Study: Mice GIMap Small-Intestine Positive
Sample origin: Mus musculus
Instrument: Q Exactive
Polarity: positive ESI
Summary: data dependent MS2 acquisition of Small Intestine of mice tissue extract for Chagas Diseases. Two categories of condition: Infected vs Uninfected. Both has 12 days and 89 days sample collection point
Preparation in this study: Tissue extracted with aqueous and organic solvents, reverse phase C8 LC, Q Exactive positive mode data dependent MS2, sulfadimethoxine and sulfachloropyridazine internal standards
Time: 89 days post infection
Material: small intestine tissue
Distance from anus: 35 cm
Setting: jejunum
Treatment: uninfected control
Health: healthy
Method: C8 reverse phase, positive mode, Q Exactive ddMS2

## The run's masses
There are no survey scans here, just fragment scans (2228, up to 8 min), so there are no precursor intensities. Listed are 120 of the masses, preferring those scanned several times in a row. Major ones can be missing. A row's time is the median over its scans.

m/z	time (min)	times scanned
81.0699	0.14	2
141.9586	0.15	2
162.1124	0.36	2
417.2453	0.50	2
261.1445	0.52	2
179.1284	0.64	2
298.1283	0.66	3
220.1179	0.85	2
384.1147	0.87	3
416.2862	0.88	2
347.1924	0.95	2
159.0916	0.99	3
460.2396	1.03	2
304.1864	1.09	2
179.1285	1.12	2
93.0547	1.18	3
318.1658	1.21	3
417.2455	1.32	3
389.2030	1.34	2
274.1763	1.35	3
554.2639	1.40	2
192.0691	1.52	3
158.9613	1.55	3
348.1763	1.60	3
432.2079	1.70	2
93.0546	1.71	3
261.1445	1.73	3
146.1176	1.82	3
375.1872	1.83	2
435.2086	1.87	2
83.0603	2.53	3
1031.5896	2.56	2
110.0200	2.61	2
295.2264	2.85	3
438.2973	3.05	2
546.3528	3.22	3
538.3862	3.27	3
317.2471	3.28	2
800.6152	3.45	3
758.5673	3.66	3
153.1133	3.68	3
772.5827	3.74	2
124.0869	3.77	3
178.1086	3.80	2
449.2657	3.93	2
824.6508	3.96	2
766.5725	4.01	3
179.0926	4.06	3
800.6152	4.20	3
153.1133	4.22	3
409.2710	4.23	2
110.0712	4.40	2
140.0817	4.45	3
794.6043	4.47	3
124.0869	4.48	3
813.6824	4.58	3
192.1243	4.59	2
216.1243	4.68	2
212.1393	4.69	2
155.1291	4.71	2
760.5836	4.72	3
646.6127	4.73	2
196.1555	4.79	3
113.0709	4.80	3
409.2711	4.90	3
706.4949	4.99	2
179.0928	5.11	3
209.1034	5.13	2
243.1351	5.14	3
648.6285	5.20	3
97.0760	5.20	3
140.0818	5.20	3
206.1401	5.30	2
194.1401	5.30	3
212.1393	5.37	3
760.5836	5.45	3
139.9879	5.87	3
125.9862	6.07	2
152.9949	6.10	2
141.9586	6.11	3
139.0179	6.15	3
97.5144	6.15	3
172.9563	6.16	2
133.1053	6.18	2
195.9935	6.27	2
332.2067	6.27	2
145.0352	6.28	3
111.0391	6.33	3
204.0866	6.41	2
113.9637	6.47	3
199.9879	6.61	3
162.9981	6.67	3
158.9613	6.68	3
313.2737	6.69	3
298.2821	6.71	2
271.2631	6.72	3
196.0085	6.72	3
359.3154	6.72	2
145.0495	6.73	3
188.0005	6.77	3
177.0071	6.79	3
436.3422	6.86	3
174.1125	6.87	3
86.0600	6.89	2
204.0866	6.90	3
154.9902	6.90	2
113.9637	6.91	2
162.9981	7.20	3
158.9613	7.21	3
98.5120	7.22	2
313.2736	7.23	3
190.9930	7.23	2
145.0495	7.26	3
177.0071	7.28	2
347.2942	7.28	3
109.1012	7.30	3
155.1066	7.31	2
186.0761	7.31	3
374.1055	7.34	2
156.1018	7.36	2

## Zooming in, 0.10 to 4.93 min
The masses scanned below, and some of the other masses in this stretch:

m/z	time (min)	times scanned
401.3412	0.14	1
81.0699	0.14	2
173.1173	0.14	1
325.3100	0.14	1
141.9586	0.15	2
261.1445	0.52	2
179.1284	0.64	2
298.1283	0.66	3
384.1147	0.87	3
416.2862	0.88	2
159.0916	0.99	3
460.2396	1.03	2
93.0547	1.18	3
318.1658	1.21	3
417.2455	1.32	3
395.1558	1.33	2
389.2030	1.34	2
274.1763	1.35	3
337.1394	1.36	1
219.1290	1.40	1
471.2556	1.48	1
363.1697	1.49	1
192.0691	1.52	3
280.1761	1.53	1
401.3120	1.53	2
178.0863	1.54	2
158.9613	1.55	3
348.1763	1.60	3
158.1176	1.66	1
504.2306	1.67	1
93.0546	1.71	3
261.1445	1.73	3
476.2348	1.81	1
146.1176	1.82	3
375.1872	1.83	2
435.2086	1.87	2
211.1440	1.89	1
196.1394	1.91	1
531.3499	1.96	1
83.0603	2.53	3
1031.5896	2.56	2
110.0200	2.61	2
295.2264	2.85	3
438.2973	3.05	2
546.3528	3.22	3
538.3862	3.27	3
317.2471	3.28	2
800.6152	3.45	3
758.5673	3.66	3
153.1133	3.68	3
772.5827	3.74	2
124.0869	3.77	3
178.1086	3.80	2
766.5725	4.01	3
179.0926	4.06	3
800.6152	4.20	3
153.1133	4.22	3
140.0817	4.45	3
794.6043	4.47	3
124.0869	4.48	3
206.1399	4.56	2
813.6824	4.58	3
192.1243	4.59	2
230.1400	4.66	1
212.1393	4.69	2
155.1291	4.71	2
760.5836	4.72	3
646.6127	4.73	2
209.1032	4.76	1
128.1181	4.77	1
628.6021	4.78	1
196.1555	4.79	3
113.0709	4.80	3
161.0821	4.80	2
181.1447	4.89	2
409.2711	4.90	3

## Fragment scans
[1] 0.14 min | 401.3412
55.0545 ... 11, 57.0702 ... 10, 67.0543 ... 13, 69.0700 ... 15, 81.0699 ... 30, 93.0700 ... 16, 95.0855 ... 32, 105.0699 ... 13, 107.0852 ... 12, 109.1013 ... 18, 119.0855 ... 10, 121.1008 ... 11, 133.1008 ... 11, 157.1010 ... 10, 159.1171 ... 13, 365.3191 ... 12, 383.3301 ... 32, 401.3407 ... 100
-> Tentatively 7-Oxocholesterol, CC(C)CCCC(C)C1CCC2C3C(=O)C=C4CC(O)CCC4(C)C3CCC12C or a related isomer (C27H44O2, [M+H]+). Estimated probability 0.61. Class: Steroids and steroid derivatives.
Assigned peaks: 55.0545 C4H7+; 57.0702 C4H9+; 67.0543 C5H7+; 69.0700 C5H9+; 81.0699 C6H9+; 93.0700 C7H9+; 95.0855 C7H11+; 105.0699 C8H9+; 107.0852 C8H11+; 109.1013 C8H13+; 119.0855 C9H11+; 121.1008 C9H13+; 133.1008 C10H13+; 157.1010 C12H13+; 159.1171 C12H15+; 365.3191 C27H41+ (loss of 2 H2O); 383.3301 C27H43O+ (loss of H2O); 401.3407 C27H45O2+ precursor

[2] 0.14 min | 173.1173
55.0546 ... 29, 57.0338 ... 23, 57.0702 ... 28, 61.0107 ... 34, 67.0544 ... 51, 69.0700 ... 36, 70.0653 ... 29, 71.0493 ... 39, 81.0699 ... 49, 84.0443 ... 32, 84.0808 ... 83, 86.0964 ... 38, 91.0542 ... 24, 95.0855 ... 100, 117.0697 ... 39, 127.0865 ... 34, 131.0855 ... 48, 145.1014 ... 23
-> By mass alone: 127.0865 C6H11N2O+, 95.0855 C7H11+, 81.0699 C6H9+, 71.0493 C4H7O+, 69.0700 C5H9+, 67.0544 C5H7+, 57.0702 C4H9+, 57.0338 C3H5O+, 55.0546 C4H7+.

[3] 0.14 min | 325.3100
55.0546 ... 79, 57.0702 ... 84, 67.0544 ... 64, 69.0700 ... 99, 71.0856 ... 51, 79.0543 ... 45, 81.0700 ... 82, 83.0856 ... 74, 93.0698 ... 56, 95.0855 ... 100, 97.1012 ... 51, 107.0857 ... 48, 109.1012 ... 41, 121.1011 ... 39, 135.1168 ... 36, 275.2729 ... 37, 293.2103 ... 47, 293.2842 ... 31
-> Precursor loses CH4O to 293.2842. By mass alone: 121.1011 C9H13+, 109.1012 C8H13+, 107.0857 C8H11+, 97.1012 C7H13+, 95.0855 C7H11+, 93.0698 C7H9+, 83.0856 C6H11+, 81.0700 C6H9+, 79.0543 C6H7+, 71.0856 C5H11+, 69.0700 C5H9+, 67.0544 C5H7+, 57.0702 C4H9+, 55.0546 C4H7+.

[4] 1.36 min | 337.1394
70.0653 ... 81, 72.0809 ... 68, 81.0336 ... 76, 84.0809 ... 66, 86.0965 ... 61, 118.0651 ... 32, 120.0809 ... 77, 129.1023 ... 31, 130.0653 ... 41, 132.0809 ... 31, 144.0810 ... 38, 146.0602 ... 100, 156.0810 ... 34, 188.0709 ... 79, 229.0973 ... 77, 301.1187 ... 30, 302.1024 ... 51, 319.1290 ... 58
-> Ion C16H21N2O6+, likely [M+H]+ of C16H20N2O6; structure open. This scan alone may not settle the call. Estimated probability 0.88.
Structure candidates for C16H20N2O6 [M+H]+, most likely first: NC(Cc1cn(C2OCC(O)C(O)C2O)c2ccccc12)C(=O)O: 7%; NC(Cc1c(C2OCC(O)C(O)C2O)[nH]c2ccccc12)C(=O)O: 6%; NC(Cc1cn(C2OC(CO)C(O)C2O)c2ccccc12)C(=O)O (in silico): 4%; O=C(O)C1Cc2c([nH]c3ccccc23)C(C(O)C(O)C(O)CO)N1: 4%; not listed: 79%
Assigned peaks: 70.0653 C4H8N+; 72.0809 C4H10N+; 81.0336 C5H5O+; 84.0809 C5H10N+; 86.0965 C5H12N+; 118.0651 C8H8N+; 120.0809 C8H10N+; 129.1023 C6H13N2O+; 130.0653 C9H8N+; 132.0809 C9H10N+; 144.0810 C10H10N+ (loss of C6H11NO6); 146.0602 C9H8NO+ (loss of C7H13NO5); 156.0810 C11H10N+ (loss of C5H11NO6); 188.0709 C11H10NO2+ (loss of C5H11NO4); 229.0973 C13H13N2O2+ (loss of C3H8O4); 301.1187 C16H17N2O4+ (loss of 2 H2O); 302.1024 C16H16NO5+ (loss of H2O + NH3); 319.1290 C16H19N2O5+ (loss of H2O)

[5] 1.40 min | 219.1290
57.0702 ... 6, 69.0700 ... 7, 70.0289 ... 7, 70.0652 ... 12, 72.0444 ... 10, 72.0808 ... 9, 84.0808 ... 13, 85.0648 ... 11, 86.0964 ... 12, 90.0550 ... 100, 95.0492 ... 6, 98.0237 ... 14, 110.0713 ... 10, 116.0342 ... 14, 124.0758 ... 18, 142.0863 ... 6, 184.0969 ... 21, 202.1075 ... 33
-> By mass alone: 86.0964 C5H12N+, 84.0808 C5H10N+, 72.0808 C4H10N+, 72.0444 C3H6NO+, 70.0652 C4H8N+, 70.0289 C3H4NO+.

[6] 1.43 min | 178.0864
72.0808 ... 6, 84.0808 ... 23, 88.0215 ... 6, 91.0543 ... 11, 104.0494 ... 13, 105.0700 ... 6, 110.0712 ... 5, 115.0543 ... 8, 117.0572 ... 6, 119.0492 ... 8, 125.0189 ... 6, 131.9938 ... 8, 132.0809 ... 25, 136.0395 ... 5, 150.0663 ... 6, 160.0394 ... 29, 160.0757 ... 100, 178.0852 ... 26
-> [M+H]+ of C10H11NO2, probably 5-Hydroxytryptophol, OCCc1c[nH]c2ccc(O)cc12. Estimated probability 0.84. Class: Indoles and derivatives.
Structure candidates for C10H11NO2 [M+H]+, most likely first: 5-Hydroxytryptophol, OCCc1c[nH]c2ccc(O)cc12: 84%; not listed: 16%
Assigned peaks: 91.0543 C7H7+ (loss of C3H5NO2); 104.0494 C7H6N+ (loss of C3H6O2); 105.0700 C8H9+ (loss of C2H3NO2); 115.0543 C9H7+ (loss of CH5NO2); 119.0492 C8H7O+ (loss of C2H5NO); 132.0809 C9H10N+ (loss of CH2O2); 136.0395 C7H6NO2+ (loss of C3H6); 160.0757 C10H10NO+ (loss of H2O); 178.0852 C10H12NO2+ precursor

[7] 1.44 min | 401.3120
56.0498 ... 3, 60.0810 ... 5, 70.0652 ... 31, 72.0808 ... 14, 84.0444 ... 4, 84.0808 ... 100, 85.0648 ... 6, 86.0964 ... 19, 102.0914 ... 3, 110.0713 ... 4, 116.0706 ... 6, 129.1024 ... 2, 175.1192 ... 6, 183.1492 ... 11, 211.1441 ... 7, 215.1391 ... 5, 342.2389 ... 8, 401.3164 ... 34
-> Tentative composition C20H41N4O4+. Estimated probability 0.74.
Assigned peaks: 60.0810 C3H10N+; 70.0652 C4H8N+; 72.0808 C4H10N+; 84.0444 C4H6NO+; 84.0808 C5H10N+; 85.0648 C5H9O+; 86.0964 C5H12N+; 116.0706 C5H10NO2+; 175.1192 C6H15N4O2+; 183.1492 C10H19N2O+; 211.1441 C11H19N2O2+ (loss of C9H22N2O2); 215.1391 C10H19N2O3+ (loss of C10H22N2O); 342.2389 C17H32N3O4+ (loss of C3H9N); 401.3164 C20H41N4O4+ precursor

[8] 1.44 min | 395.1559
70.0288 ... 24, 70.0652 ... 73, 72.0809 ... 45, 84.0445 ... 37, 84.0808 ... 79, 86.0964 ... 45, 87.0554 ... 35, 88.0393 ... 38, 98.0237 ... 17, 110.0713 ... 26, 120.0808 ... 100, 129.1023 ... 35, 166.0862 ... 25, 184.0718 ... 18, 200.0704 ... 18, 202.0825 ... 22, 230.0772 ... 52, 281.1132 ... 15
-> Likely Asn-Asp-Phe, NC(=O)CC(N)C(=O)NC(CC(=O)O)C(=O)NC(Cc1ccccc1)C(=O)O or a close isomer (C17H22N4O7, [M+H]+). Estimated probability 0.74. Class: Polypeptides.
Assigned peaks: 70.0288 C3H4NO+; 70.0652 C4H8N+; 72.0809 C4H10N+; 84.0445 C4H6NO+; 84.0808 C5H10N+; 86.0964 C5H12N+; 87.0554 C3H7N2O+; 88.0393 C3H6NO2+; 98.0237 C4H4NO2+; 110.0713 C5H8N3+; 120.0808 C8H10N+; 129.1023 C6H13N2O+; 166.0862 C9H12NO2+; 184.0718 C7H10N3O3+; 200.0704 C12H10NO2+ (loss of C5H13N3O5); 202.0825 C7H12N3O4+ (loss of C10H11NO3); 230.0772 C8H12N3O5+ (loss of C9H11NO2); 281.1132 C13H17N2O5+ (loss of C4H6N2O2)

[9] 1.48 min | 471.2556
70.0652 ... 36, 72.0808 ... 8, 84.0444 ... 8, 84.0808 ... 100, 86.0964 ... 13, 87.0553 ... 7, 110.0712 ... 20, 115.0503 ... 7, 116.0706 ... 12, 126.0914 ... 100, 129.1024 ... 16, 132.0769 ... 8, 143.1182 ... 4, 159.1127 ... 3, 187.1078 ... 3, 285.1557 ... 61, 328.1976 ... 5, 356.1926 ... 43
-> Ion C20H35N6O7+, likely [M+H]+ of C20H34N6O7; structure open. Estimated probability 0.89. Class: Polypeptides.
Assigned peaks: 70.0652 C4H8N+; 72.0808 C4H10N+; 84.0444 C4H6NO+; 84.0808 C5H10N+; 86.0964 C5H12N+; 87.0553 C3H7N2O+; 110.0712 C5H8N3+; 115.0503 C4H7N2O2+; 116.0706 C5H10NO2+; 126.0914 C7H12NO+; 129.1024 C6H13N2O+; 132.0769 C4H10N3O2+; 285.1557 C12H21N4O4+ (loss of C8H14N2O3); 328.1976 C14H26N5O4+ (loss of C6H9NO3); 356.1926 C15H26N5O5+ (loss of C5H9NO2)

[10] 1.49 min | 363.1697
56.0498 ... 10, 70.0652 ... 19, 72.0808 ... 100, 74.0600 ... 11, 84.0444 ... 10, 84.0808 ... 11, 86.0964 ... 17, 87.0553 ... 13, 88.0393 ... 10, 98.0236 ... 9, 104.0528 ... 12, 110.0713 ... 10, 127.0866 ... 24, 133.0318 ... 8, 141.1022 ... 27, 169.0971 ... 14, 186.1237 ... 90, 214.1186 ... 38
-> Tentatively Asn-Val-Met, CSCCC(NC(=O)C(NC(=O)C(N)CC(N)=O)C(C)C)C(=O)O or a related isomer (C14H26N4O5S, [M+H]+). Estimated probability 0.63. Class: Polypeptides.
Assigned peaks: 56.0498 C3H6N+; 70.0652 C4H8N+; 72.0808 C4H10N+; 74.0600 C3H8NO+; 84.0444 C4H6NO+; 84.0808 C5H10N+; 86.0964 C5H12N+; 87.0553 C3H7N2O+; 88.0393 C3H6NO2+; 98.0236 C4H4NO2+; 104.0528 C4H10NS+; 110.0713 C5H8N3+; 127.0866 C6H11N2O+; 133.0318 C5H9O2S+; 141.1022 C7H13N2O+; 169.0971 C8H13N2O2+ (loss of C6H14N2O3S); 186.1237 C8H16N3O2+ (loss of C6H11NO3S); 214.1186 C9H16N3O3+ (loss of C5H11NO2S)

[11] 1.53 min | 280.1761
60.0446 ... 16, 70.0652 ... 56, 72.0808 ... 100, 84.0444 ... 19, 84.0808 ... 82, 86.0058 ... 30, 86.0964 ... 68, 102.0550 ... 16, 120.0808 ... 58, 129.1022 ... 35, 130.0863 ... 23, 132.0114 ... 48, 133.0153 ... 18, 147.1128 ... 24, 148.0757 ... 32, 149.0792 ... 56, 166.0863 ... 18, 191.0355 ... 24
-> By mass alone: 147.1128 C6H15N2O2+, 130.0863 C6H12NO2+, 129.1022 C6H13N2O+, 102.0550 C4H8NO2+, 86.0964 C5H12N+, 84.0808 C5H10N+, 72.0808 C4H10N+, 70.0652 C4H8N+, 60.0446 C2H6NO+. Often a marker: 86.0964 (leucine or isoleucine immonium), 84.0808 (lysine or pipecolate immonium), 70.0652 (proline immonium); isomers are possible.

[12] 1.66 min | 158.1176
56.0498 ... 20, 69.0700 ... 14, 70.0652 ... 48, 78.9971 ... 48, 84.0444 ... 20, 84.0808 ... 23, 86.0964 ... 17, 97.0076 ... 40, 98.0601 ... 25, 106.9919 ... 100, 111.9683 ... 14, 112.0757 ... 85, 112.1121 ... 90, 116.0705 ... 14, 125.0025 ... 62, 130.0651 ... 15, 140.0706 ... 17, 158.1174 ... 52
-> The ion is C8H16NO2+. Estimated probability 0.96.
Assigned peaks: 56.0498 C3H6N+ (loss of C5H10O2); 69.0700 C5H9+ (loss of C3H7NO2); 70.0652 C4H8N+ (loss of C4H8O2); 84.0444 C4H6NO+ (loss of C4H10O); 84.0808 C5H10N+ (loss of C3H6O2); 86.0964 C5H12N+ (loss of C3H4O2); 98.0601 C5H8NO+ (loss of C3H8O); 112.0757 C6H10NO+ (loss of C2H6O); 112.1121 C7H14N+ (loss of CH2O2); 116.0705 C5H10NO2+ (loss of C3H6); 158.1174 C8H16NO2+ precursor

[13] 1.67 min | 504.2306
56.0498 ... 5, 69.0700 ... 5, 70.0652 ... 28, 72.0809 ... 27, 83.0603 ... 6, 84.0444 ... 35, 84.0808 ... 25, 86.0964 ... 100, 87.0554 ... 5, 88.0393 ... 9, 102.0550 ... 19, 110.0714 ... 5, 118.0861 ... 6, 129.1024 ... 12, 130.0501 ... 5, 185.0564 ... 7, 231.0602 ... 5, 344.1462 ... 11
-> Ion C20H34N5O10+, likely [M+H]+ of C20H33N5O10; structure open. Estimated probability 0.87.
Assigned peaks: 56.0498 C3H6N+; 69.0700 C5H9+; 70.0652 C4H8N+; 72.0809 C4H10N+; 83.0603 C4H7N2+; 84.0444 C4H6NO+; 84.0808 C5H10N+; 86.0964 C5H12N+; 87.0554 C3H7N2O+; 88.0393 C3H6NO2+; 102.0550 C4H8NO2+; 110.0714 C5H8N3+; 118.0861 C5H12NO2+; 129.1024 C6H13N2O+; 130.0501 C5H8NO3+; 185.0564 C7H9N2O4+; 344.1462 C14H22N3O7+ (loss of C6H12N2O3)

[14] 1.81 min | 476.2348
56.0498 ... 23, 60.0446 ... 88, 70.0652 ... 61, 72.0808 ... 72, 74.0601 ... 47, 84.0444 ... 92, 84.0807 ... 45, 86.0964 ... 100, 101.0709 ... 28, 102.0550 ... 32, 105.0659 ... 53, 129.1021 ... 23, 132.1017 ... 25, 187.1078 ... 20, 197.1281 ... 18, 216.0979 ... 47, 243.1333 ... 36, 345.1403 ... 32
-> Ion C19H34N5O9+, likely [M+H]+ of C19H33N5O9; structure open. Estimated probability 0.88.
Assigned peaks: 56.0498 C3H6N+; 60.0446 C2H6NO+; 70.0652 C4H8N+; 72.0808 C4H10N+; 74.0601 C3H8NO+; 84.0444 C4H6NO+; 84.0807 C5H10N+; 86.0964 C5H12N+; 101.0709 C4H9N2O+; 102.0550 C4H8NO2+; 105.0659 C3H9N2O2+; 129.1021 C6H13N2O+; 132.1017 C6H14NO2+; 187.1078 C8H15N2O3+; 197.1281 C10H17N2O2+; 216.0979 C8H14N3O4+; 243.1333 C11H19N2O4+; 345.1403 C13H21N4O7+ (loss of C6H13NO2)

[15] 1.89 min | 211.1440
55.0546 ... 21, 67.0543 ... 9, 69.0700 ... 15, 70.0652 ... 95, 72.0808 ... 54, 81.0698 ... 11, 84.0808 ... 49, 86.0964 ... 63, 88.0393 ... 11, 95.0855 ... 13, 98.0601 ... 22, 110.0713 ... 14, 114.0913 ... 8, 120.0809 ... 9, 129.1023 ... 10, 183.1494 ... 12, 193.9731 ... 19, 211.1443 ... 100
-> Likely Cyclo(proline-leucine), CC(C)CC1NC(=O)C2CCCN2C1=O or a close isomer (C11H18N2O2, [M+H]+). Estimated probability 0.84. Class: Carboxylic acids and derivatives.
Structure candidates for C11H18N2O2 [M+H]+, most likely first: Cyclo(proline-leucine), CC(C)CC1NC(=O)C2CCCN2C1=O: 35%; not listed: 65%
Assigned peaks: 55.0546 C4H7+ (loss of C7H12N2O2); 67.0543 C5H7+ (loss of C6H12N2O2); 69.0700 C5H9+ (loss of C6H10N2O2); 70.0652 C4H8N+ (loss of C7H11NO2); 72.0808 C4H10N+ (loss of C7H9NO2); 81.0698 C6H9+ (loss of C5H10N2O2); 84.0808 C5H10N+ (loss of C6H9NO2); 86.0964 C5H12N+ (loss of C6H7NO2); 88.0393 C3H6NO2+ (loss of C8H13N); 95.0855 C7H11+ (loss of C4H8N2O2); 98.0601 C5H8NO+ (loss of C6H11NO); 114.0913 C6H12NO+ (loss of C5H7NO); 120.0809 C8H10N+ (loss of C3H9NO2); 129.1023 C6H13N2O+ (loss of C5H6O); 183.1494 C10H19N2O+ (loss of CO); 211.1443 C11H19N2O2+ precursor

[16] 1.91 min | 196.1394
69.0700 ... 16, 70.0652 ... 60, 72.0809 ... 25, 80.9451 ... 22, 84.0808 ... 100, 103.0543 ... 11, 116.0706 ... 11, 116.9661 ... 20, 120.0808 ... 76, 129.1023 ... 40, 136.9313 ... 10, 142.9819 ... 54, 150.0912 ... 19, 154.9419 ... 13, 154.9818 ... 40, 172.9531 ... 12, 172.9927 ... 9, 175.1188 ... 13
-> Not annotated.

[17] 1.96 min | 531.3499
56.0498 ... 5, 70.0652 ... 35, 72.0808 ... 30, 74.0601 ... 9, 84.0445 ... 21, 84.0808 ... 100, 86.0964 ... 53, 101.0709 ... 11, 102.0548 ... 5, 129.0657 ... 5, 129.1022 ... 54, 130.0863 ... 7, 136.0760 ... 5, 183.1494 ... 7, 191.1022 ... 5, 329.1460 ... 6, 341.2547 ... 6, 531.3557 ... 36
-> Ion C24H47N6O7+, likely [M+H]+ of C24H46N6O7; structure open. Estimated probability 0.79. Class: Carboxylic acids and derivatives.
Assigned peaks: 56.0498 C3H6N+; 70.0652 C4H8N+; 72.0808 C4H10N+; 74.0601 C3H8NO+; 84.0445 C4H6NO+; 84.0808 C5H10N+; 86.0964 C5H12N+; 101.0709 C4H9N2O+; 102.0548 C4H8NO2+; 129.0657 C5H9N2O2+; 129.1022 C6H13N2O+; 130.0863 C6H12NO2+; 136.0760 C8H10NO+; 183.1494 C10H19N2O+; 191.1022 C7H15N2O4+; 329.1460 C13H21N4O6+; 341.2547 C17H33N4O3+ (loss of C7H14N2O4); 531.3557 C24H47N6O7+ precursor

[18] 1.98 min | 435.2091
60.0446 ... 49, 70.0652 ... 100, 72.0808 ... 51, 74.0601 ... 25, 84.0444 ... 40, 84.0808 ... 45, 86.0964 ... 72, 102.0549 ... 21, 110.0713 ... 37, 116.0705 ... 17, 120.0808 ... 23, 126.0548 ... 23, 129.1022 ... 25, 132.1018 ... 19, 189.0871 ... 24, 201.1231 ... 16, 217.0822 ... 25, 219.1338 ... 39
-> Ion C17H31N4O9+, likely [M+H]+ of C17H30N4O9; structure open. Estimated probability 0.87. Class: Polypeptides.
Assigned peaks: 60.0446 C2H6NO+; 70.0652 C4H8N+; 72.0808 C4H10N+; 74.0601 C3H8NO+; 84.0444 C4H6NO+; 84.0808 C5H10N+; 86.0964 C5H12N+; 102.0549 C4H8NO2+; 110.0713 C5H8N3+; 116.0705 C5H10NO2+; 120.0808 C8H10N+; 126.0548 C6H8NO2+; 129.1022 C6H13N2O+; 132.1018 C6H14NO2+; 189.0871 C7H13N2O4+; 201.1231 C9H17N2O3+; 217.0822 C8H13N2O5+; 219.1338 C9H19N2O4+

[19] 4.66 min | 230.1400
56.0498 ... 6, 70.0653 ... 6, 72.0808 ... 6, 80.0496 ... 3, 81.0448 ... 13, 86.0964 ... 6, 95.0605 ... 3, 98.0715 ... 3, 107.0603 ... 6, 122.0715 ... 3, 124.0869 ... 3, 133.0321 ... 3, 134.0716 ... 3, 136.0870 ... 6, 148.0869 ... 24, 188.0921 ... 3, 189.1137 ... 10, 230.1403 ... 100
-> Tentative composition C12H16N5+. Estimated probability 0.55.
Assigned peaks: 56.0498 C3H6N+ (loss of C9H10N4); 70.0653 C4H8N+ (loss of C8H8N4); 72.0808 C4H10N+ (loss of C8H6N4); 80.0496 C5H6N+ (loss of C7H10N4); 81.0448 C4H5N2+ (loss of C8H11N3); 86.0964 C5H12N+ (loss of C7H4N4); 95.0605 C5H7N2+ (loss of C7H9N3); 98.0715 C4H8N3+ (loss of C8H8N2); 107.0603 C6H7N2+ (loss of C6H9N3); 122.0715 C6H8N3+ (loss of C6H8N2); 124.0869 C6H10N3+ (loss of C6H6N2); 134.0716 C7H8N3+ (loss of C5H8N2); 136.0870 C7H10N3+ (loss of C5H6N2); 148.0869 C8H10N3+ (loss of C4H6N2); 189.1137 C10H13N4+ (loss of C2H3N); 230.1403 C12H16N5+ precursor

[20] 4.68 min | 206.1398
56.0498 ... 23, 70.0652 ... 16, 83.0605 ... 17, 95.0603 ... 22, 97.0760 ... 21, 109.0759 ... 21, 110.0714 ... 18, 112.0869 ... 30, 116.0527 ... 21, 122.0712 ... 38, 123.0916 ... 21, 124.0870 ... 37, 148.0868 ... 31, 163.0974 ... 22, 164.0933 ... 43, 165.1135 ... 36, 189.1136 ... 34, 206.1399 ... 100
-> Tentative composition C10H16N5+. Estimated probability 0.80.
Assigned peaks: 56.0498 C3H6N+ (loss of C7H10N4); 70.0652 C4H8N+ (loss of C6H8N4); 83.0605 C4H7N2+ (loss of C6H9N3); 95.0603 C5H7N2+ (loss of C5H9N3); 97.0760 C5H9N2+ (loss of C5H7N3); 109.0759 C6H9N2+ (loss of C4H7N3); 110.0714 C5H8N3+ (loss of C5H8N2); 112.0869 C5H10N3+ (loss of C5H6N2); 122.0712 C6H8N3+ (loss of C4H8N2); 123.0916 C7H11N2+ (loss of C3H5N3); 124.0870 C6H10N3+ (loss of C4H6N2); 148.0868 C8H10N3+ (loss of C2H6N2); 163.0974 C8H11N4+ (loss of C2H5N); 164.0933 C7H10N5+ (loss of C3H6); 165.1135 C8H13N4+ (loss of C2H3N); 189.1136 C10H13N4+ (loss of NH3); 206.1399 C10H16N5+ precursor

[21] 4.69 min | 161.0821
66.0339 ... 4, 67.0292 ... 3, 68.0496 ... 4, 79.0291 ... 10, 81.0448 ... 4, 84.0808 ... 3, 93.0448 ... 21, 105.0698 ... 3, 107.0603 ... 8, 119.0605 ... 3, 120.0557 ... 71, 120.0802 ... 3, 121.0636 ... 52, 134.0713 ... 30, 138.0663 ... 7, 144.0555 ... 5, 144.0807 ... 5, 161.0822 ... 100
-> The ion is C8H9N4+. Estimated probability 1.00.
Assigned peaks: 66.0339 C4H4N+ (loss of C4H5N3); 67.0292 C3H3N2+ (loss of C5H6N2); 68.0496 C4H6N+ (loss of C4H3N3); 79.0291 C4H3N2+ (loss of C4H6N2); 81.0448 C4H5N2+ (loss of C4H4N2); 93.0448 C5H5N2+ (loss of C3H4N2); 107.0603 C6H7N2+ (loss of C2H2N2); 119.0605 C7H7N2+ (loss of CH2N2); 120.0557 C6H6N3+ (loss of C2H3N); 121.0636 C6H7N3+•; 134.0713 C7H8N3+ (loss of HCN); 144.0555 C8H6N3+ (loss of NH3); 161.0822 C8H9N4+ precursor

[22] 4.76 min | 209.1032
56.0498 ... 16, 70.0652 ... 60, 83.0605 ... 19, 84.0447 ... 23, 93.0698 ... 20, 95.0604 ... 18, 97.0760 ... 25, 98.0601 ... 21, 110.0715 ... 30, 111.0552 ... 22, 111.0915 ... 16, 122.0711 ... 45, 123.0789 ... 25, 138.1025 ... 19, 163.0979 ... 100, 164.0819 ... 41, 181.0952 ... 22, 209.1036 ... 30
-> The ion is C9H13N4O2+. Estimated probability 0.99. Class: Carboxylic acids and derivatives.
Structure candidates for C9H14N4O3 [M+H-H2O]+, most likely first: Carnosine, NCCC(=O)NC(Cc1cnc[nH]1)C(=O)O: 22%; not listed: 78%
Assigned peaks: 56.0498 C3H6N+ (loss of C6H7N3O2); 70.0652 C4H8N+ (loss of C5H5N3O2); 83.0605 C4H7N2+ (loss of C5H6N2O2); 84.0447 C4H6NO+ (loss of C5H7N3O); 93.0698 C7H9+ (loss of C2H4N4O2); 95.0604 C5H7N2+ (loss of C4H6N2O2); 97.0760 C5H9N2+ (loss of C4H4N2O2); 98.0601 C5H8NO+ (loss of C4H5N3O); 110.0715 C5H8N3+ (loss of C4H5NO2); 111.0552 C5H7N2O+ (loss of C4H6N2O); 111.0915 C6H11N2+ (loss of C3H2N2O2); 122.0711 C6H8N3+ (loss of C3H5NO2); 123.0789 C6H9N3+•; 138.1025 C7H12N3+ (loss of C2HNO2); 163.0979 C8H11N4+ (loss of CH2O2); 164.0819 C8H10N3O+ (loss of CH3NO); 209.1036 C9H13N4O2+ precursor

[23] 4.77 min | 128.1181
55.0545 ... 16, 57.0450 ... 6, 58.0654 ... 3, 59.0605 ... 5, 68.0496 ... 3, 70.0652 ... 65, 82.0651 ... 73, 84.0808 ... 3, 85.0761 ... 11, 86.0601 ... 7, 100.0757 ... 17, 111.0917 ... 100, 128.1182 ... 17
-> The ion is C6H14N3+. Estimated probability 1.00.
Assigned peaks: 55.0545 C4H7+ (loss of C2H7N3); 57.0450 C2H5N2+ (loss of C4H9N); 59.0605 C2H7N2+ (loss of C4H7N); 70.0652 C4H8N+ (loss of C2H6N2); 82.0651 C5H8N+ (loss of CH6N2); 85.0761 C4H9N2+ (loss of C2H5N); 111.0917 C6H11N2+ (loss of NH3); 128.1182 C6H14N3+ precursor

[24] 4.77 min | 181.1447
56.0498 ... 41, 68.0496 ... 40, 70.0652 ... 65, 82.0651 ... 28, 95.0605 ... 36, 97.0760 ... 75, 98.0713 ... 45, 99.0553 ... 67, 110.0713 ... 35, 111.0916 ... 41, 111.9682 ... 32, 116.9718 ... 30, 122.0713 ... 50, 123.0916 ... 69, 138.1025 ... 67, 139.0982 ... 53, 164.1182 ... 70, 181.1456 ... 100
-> The ion is C9H17N4+. Estimated probability 0.98.
Assigned peaks: 56.0498 C3H6N+ (loss of C6H11N3); 68.0496 C4H6N+ (loss of C5H11N3); 70.0652 C4H8N+ (loss of C5H9N3); 82.0651 C5H8N+ (loss of C4H9N3); 95.0605 C5H7N2+ (loss of C4H10N2); 97.0760 C5H9N2+ (loss of C4H8N2); 98.0713 C4H8N3+ (loss of C5H9N); 110.0713 C5H8N3+ (loss of C4H9N); 111.0916 C6H11N2+ (loss of C3H6N2); 122.0713 C6H8N3+ (loss of C3H9N); 123.0916 C7H11N2+ (loss of C2H6N2); 138.1025 C7H12N3+ (loss of C2H5N); 139.0982 C6H11N4+ (loss of C3H6); 164.1182 C9H14N3+ (loss of NH3); 181.1456 C9H17N4+ precursor

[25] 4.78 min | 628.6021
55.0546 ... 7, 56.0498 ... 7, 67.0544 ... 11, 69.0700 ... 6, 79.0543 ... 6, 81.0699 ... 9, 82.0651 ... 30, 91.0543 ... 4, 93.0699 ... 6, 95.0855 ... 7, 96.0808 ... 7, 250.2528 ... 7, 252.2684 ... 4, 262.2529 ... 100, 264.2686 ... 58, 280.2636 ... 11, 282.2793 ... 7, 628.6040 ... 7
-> [M+H-H2O]+ of Cer 42:3;O2, C42H79NO3 (rule-based lipid annotation). Sum composition; the individual chains are not resolved.
Assigned peaks: 55.0546 C4H7+; 56.0498 C3H6N+; 67.0544 C5H7+; 69.0700 C5H9+; 79.0543 C6H7+; 81.0699 C6H9+; 82.0651 C5H8N+; 93.0699 C7H9+; 95.0855 C7H11+; 96.0808 C6H10N+; 250.2528 C17H32N+; 262.2529 C18H32N+; 264.2686 C18H34N+; 280.2636 C18H34NO+; 282.2793 C18H36NO+; 628.6040 C42H78NO2+ precursor

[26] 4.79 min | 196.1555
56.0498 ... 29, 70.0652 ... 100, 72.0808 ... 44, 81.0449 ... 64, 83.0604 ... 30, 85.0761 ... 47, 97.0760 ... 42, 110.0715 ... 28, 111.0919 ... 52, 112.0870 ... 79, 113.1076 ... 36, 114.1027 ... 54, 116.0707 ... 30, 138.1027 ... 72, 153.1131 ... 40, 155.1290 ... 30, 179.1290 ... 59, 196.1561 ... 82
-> The ion is C9H18N5+. Estimated probability 0.98.
Assigned peaks: 56.0498 C3H6N+ (loss of C6H12N4); 70.0652 C4H8N+ (loss of C5H10N4); 72.0808 C4H10N+ (loss of C5H8N4); 81.0449 C4H5N2+ (loss of C5H13N3); 83.0604 C4H7N2+ (loss of C5H11N3); 85.0761 C4H9N2+ (loss of C5H9N3); 97.0760 C5H9N2+ (loss of C4H9N3); 110.0715 C5H8N3+ (loss of C4H10N2); 111.0919 C6H11N2+ (loss of C3H7N3); 112.0870 C5H10N3+ (loss of C4H8N2); 113.1076 C6H13N2+ (loss of C3H5N3); 114.1027 C5H12N3+ (loss of C4H6N2); 138.1027 C7H12N3+ (loss of C2H6N2); 153.1131 C7H13N4+ (loss of C2H5N); 155.1290 C7H15N4+ (loss of C2H3N); 179.1290 C9H15N4+ (loss of NH3); 196.1561 C9H18N5+ precursor

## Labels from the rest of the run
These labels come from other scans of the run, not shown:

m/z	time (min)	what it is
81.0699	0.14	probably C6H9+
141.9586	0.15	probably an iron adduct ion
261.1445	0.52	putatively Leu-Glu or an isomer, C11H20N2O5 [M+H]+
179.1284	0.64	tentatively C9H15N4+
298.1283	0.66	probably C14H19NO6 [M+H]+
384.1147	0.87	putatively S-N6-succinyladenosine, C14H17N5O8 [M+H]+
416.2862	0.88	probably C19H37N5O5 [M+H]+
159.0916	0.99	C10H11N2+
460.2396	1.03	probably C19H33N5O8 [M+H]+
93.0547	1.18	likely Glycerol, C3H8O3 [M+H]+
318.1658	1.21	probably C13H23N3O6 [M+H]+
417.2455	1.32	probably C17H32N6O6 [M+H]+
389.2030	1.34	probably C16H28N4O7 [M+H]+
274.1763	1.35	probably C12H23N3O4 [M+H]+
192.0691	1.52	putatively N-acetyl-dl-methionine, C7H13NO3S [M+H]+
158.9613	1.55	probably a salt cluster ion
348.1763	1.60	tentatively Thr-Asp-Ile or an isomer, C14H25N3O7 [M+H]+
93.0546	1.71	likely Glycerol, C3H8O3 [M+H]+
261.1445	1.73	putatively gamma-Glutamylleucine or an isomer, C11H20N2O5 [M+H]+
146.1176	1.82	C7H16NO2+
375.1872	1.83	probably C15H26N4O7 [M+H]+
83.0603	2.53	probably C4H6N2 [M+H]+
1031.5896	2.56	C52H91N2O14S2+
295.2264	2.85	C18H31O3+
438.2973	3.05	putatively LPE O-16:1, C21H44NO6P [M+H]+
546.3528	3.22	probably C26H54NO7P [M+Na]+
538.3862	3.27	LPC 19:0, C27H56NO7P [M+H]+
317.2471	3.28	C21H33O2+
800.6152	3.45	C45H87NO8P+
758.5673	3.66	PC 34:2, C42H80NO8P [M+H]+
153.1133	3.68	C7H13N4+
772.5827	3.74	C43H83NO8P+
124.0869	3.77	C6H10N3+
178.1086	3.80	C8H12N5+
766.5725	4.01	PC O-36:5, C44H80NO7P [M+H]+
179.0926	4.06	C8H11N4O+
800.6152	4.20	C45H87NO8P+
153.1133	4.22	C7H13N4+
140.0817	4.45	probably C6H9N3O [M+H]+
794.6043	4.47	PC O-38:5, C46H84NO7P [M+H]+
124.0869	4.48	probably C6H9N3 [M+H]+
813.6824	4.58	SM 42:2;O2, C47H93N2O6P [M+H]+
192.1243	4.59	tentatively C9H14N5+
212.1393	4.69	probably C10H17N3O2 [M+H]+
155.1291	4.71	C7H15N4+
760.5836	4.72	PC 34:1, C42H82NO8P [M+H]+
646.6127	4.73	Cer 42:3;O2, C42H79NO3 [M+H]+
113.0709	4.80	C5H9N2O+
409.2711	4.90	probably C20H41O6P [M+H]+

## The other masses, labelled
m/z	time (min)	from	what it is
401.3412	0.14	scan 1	tentatively 7-Oxocholesterol or an isomer, C27H44O2 [M+H]+
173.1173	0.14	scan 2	not assigned
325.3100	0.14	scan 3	not assigned
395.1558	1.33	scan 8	likely Asn-Asp-Phe or an isomer, C17H22N4O7 [M+H]+
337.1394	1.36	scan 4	probably C16H20N2O6 [M+H]+
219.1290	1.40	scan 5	not assigned
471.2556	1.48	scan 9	probably C20H34N6O7 [M+H]+
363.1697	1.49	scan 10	tentatively Asn-Val-Met or an isomer, C14H26N4O5S [M+H]+
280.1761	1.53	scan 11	not assigned
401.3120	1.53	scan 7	tentatively C20H41N4O4+
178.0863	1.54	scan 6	likely 5-Hydroxytryptophol, C10H11NO2 [M+H]+
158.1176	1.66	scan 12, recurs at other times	C8H16NO2+ (perhaps background, or a peak's tail)
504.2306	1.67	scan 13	probably C20H33N5O10 [M+H]+
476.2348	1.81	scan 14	probably C19H33N5O9 [M+H]+
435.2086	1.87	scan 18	probably C17H30N4O9 [M+H]+
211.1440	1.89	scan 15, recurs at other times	likely Cyclo(proline-leucine) or an isomer, C11H18N2O2 [M+H]+ (perhaps background, or a peak's tail)
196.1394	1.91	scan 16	not assigned
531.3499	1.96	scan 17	probably C24H46N6O7 [M+H]+
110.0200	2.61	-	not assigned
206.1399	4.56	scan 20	tentatively C10H16N5+
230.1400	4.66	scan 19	tentatively C12H16N5+
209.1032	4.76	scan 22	C9H13N4O2+
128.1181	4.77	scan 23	C6H14N3+
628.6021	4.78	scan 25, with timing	probably [M+H-H2O]+ of the molecule that gives 646.6127 (Cer 42:3;O2)
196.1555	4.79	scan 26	C9H18N5+
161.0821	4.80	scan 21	C8H9N4+
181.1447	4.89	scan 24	C9H17N4+

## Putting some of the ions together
- At 4.73 min, 2 masses probably come from one molecule, Cer 42:3;O2 (C42H79NO3): 646.6127 [M+H]+ and 628.6021 [M+H-H2O]+.